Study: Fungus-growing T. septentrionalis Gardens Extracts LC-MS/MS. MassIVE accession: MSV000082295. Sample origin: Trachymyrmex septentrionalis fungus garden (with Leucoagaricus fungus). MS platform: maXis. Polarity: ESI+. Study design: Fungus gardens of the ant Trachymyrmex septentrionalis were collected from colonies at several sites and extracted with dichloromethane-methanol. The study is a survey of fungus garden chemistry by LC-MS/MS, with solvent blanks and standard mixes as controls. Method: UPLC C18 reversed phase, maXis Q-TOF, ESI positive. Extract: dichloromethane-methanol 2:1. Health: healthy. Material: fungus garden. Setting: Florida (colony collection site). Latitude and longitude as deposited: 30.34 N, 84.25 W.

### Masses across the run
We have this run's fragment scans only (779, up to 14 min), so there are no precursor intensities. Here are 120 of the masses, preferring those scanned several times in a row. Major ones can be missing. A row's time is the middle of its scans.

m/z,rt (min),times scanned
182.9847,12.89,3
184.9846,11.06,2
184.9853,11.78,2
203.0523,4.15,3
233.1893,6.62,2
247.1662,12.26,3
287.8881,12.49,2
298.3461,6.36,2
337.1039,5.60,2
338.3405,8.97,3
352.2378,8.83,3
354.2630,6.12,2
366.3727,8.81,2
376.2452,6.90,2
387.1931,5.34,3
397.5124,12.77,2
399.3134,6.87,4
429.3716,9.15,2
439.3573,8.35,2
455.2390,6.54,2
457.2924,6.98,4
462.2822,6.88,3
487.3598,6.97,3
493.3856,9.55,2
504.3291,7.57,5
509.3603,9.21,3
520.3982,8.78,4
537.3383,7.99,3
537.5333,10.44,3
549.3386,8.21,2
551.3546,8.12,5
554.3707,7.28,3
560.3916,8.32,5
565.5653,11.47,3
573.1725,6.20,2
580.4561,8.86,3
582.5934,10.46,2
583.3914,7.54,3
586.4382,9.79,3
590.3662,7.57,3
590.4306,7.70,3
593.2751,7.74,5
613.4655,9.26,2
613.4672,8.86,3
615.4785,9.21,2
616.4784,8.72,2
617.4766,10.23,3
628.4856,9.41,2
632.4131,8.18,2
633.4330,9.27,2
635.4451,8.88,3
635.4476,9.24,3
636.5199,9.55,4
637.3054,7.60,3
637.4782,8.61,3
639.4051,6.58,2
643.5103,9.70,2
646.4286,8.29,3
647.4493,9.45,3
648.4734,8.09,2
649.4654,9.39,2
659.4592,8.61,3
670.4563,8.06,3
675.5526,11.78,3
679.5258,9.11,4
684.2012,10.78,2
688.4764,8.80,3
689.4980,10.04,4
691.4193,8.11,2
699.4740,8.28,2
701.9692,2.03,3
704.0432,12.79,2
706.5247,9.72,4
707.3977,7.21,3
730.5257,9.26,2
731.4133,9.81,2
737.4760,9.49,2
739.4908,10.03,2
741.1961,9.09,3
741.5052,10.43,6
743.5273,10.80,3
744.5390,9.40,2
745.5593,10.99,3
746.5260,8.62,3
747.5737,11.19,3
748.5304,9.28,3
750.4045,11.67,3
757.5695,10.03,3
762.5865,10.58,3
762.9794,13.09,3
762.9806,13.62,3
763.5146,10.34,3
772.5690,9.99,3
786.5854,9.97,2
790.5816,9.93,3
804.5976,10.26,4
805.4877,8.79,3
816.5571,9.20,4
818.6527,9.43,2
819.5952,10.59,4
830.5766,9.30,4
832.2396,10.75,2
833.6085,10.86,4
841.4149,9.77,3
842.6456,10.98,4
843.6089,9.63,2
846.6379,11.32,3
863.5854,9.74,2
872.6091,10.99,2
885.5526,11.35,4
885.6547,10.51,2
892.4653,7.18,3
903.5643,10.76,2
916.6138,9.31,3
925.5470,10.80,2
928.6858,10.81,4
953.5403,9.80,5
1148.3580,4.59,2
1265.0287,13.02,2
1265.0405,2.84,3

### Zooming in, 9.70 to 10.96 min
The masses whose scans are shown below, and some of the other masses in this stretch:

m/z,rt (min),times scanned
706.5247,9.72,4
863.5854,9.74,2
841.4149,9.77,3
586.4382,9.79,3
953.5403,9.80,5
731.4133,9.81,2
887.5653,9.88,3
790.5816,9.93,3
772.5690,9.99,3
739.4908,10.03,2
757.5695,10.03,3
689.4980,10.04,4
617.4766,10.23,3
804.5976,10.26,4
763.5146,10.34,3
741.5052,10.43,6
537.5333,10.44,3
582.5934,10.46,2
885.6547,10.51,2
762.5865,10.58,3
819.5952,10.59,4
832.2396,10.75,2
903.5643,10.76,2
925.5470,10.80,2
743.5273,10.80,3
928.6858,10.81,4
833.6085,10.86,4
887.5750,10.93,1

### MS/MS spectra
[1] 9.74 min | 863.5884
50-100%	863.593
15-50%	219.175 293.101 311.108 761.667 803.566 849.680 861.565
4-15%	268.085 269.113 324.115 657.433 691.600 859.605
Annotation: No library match. No confident formula. Neutral losses: C2H4O2 to 803.566.

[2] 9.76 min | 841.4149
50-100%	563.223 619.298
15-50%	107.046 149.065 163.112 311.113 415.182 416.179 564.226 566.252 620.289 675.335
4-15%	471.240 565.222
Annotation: Best ion formula, uncertain: C49H61O12+. A better scan would help confirm this.

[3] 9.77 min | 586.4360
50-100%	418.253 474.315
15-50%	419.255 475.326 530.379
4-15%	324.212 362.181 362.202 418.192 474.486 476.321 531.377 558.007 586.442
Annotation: C36H61NO3P+; most likely C36H60NO3P as [M+H]+. No structure assigned. Estimated probability 0.77. Likely class: Benzene and substituted derivatives. A better scan would help confirm this.
Peak formulas, by exact mass: 362.202 C21H31O3P+•; 418.253 C24H37NO3P+; 474.315 C28H45NO3P+; 530.379 C32H53NO3P+ (loss of C4H8); 586.442 precursor
Chance of each structure for C36H60NO3P [M+H]+: CCCCN(CCCC)P(=O)(Oc1ccc(C(C)(C)C)cc1C(C)(C)C)Oc1ccc(C(C)(C)C)cc1C(C)(C)C (in silico) (9%); CC(C)(C)c1cc(C(C)(C)C)c(OP(N)(=O)Oc2c(C(C)(C)C)cc(C(C)(C)C)cc2C(C)(C)C)c(C(C)(C)C)c1 (in silico) (3%); other (88%)

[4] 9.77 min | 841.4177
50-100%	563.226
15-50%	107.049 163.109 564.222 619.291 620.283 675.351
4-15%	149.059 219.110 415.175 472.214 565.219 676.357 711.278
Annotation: Best ion formula, uncertain: C49H61O12+. A better scan would help confirm this. Estimated probability 0.76.
Peak formulas, by exact mass: 107.049 C7H7O+; 149.059 C9H9O2+; 415.175 C23H27O7+; 563.226 C32H35O9+; 564.222 C28H36O12+•; 565.219 C35H33O7+; 619.291 C36H43O9+; 620.283 C32H44O12+•; 711.278 C41H43O11+
Chance of each structure for C49H60O12 [M+H]+: CC(C)(C)c1cc(CCC(=O)OCC(COC(=O)CCc2ccc(O)cc2)(COC(=O)CCc2ccc(O)cc2)COC(=O)CCc2ccc(O)cc2)cc(C(C)(C)C)c1O (14%); other (86%)

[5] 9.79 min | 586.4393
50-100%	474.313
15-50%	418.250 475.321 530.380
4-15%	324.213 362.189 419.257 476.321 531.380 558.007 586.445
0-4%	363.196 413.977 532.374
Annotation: C36H61NO3P+; most likely C36H60NO3P as [M+H]+. No structure assigned. Estimated probability 0.80. Likely class: Benzene and substituted derivatives.
Peak formulas, by exact mass: 362.189 C20H29NO3P+; 418.250 C24H37NO3P+; 474.313 C28H45NO3P+; 475.321 C28H46NO3P+•; 530.380 C32H53NO3P+ (loss of C4H8); 531.380 C32H54NO3P+•; 586.445 precursor
Chance of each structure for C36H60NO3P [M+H]+: CCCCN(CCCC)P(=O)(Oc1ccc(C(C)(C)C)cc1C(C)(C)C)Oc1ccc(C(C)(C)C)cc1C(C)(C)C (in silico) (11%); CC(C)(C)c1cc(C(C)(C)C)c(OP(N)(=O)Oc2c(C(C)(C)C)cc(C(C)(C)C)cc2C(C)(C)C)c(C(C)(C)C)c1 (in silico) (3%); other (86%)

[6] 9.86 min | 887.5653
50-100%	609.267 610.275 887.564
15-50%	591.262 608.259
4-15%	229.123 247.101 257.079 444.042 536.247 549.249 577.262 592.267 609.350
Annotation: Best ion formula, uncertain: C55H75N4O6+. Estimated probability 0.57. Likely class: Tetrapyrroles and derivatives.
Peak formulas, by exact mass: 229.123 C15H17O2+; 257.079 C10H13N2O6+; 536.247 C34H34NO5+; 549.249 C33H33N4O4+; 577.262 C37H37O6+; 591.262 C35H35N4O5+; 608.259 C35H36N4O6+•; 609.267 C35H37N4O6+; 609.350 C42H45N2O2+; 610.275 C35H38N4O6+•; 887.564 precursor
Chance of each structure for C55H74N4O6 [M+H]+: Bacteriochlorophyll B, CC=C1c2cc3[nH]c4c(c3C)C(=O)C(C(=O)OC)c4c3nc(cc4[nH]c(cc(n2)C1C)c(C(C)=O)c4C)C(C)C3CCC(=O)OCC=C(C)CCCC(C)CCCC(C)CCCC(C)C (15%); C=Cc1c2[nH]c(c1C)C=C1NC(=C3c4[nH]c(c(C)c4C(=O)C3C(=O)OC)C=c3[nH]c(c(C=O)c3CC)=C2)C(CCC(=O)OCC=C(C)CCCC(C)CCCC(C)CCCC(C)C)C1C (5%); C=Cc1c(=CO)c2cc3nc(c4c5nc(cc6[nH]c(cc1[nH]2)c(C)c6CC)=C(C)C5=C(O)C4C(=O)OC)C(CCC(=O)OCC=C(C)CCCC(C)CCCC(C)CCCC(C)C)C3C (4%); other (76%)

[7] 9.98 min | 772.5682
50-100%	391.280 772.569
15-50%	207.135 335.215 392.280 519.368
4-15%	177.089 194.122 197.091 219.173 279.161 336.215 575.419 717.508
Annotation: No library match. No confident formula.

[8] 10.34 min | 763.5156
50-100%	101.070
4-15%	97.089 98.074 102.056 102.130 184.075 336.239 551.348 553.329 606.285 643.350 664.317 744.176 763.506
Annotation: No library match. No confident formula. Low-mass fragments fit 102.056 C4H8NO2+, 101.070 C4H9N2O+.

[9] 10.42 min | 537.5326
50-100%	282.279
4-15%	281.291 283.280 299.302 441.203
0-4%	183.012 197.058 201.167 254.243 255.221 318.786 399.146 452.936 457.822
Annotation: C34H69N2O2+; most likely C34H68N2O2 as [M+H]+. No structure assigned. A better scan would help confirm this. Estimated probability 0.91.
Peak formulas, by exact mass: 282.279 C18H36NO+
Chance of each structure for C34H68N2O2 [M+H]+: N-[2-(hexadecanoylamino)ethyl]hexadecanamide, CCCCCCCCCCCCCCCC(=O)NCCNC(=O)CCCCCCCCCCCCCCC (45%); other (55%)

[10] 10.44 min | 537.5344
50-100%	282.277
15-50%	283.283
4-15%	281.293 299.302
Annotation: C34H69N2O2+; most likely C34H68N2O2 as [M+H]+. No structure assigned. A better scan would help confirm this. Estimated probability 0.93.
Peak formulas, by exact mass: 282.277 C18H36NO+
Chance of each structure for C34H68N2O2 [M+H]+: N-[2-(hexadecanoylamino)ethyl]hexadecanamide, CCCCCCCCCCCCCCCC(=O)NCCNC(=O)CCCCCCCCCCCCCCC (45%); other (55%)

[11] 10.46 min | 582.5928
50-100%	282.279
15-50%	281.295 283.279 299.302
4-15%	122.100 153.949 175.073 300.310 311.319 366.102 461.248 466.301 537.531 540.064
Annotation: Tentatively N-[2-(hexadecanoylamino)ethyl]octadecanamide, CCCCCCCCCCCCCCCCCC(=O)NCCNC(=O)CCCCCCCCCCCCCCC or a related isomer (C36H72N2O2, [M+NH4]+). A better scan would help confirm this. Estimated probability 0.67.
Peak formulas, by exact mass: 281.295 C18H37N2+; 282.279 C18H36NO+

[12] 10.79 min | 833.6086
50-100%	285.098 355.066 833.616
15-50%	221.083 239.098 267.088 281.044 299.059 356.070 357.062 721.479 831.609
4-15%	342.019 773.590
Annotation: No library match. No confident formula. Neutral losses: C2H4O2 to 773.590.

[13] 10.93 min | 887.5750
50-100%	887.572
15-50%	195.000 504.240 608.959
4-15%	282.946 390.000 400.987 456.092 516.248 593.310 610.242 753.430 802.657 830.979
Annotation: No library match. No confident formula.

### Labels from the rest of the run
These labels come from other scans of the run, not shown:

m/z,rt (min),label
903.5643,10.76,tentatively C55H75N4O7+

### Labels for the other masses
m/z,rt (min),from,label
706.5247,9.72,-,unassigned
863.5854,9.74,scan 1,unassigned
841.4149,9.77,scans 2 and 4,tentatively C49H61O12+
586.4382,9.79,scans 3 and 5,probably C36H60NO3P [M+H]+
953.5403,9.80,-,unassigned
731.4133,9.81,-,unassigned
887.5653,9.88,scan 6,tentatively C55H75N4O6+
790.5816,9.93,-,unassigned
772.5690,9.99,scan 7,unassigned
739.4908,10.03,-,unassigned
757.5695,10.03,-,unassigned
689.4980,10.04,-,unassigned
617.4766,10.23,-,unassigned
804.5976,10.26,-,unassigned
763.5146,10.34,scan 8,unassigned
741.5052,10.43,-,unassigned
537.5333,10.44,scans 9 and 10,probably C34H68N2O2 [M+H]+
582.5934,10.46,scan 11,"tentatively N-[2-(hexadecanoylamino)ethyl]octadecanamide or an isomer, C36H72N2O2 [M+NH4]+, usually a lab contaminant"
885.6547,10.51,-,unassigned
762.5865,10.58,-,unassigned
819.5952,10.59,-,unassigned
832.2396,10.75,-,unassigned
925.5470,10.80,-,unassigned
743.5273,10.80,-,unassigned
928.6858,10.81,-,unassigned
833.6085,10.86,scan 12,unassigned
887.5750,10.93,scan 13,unassigned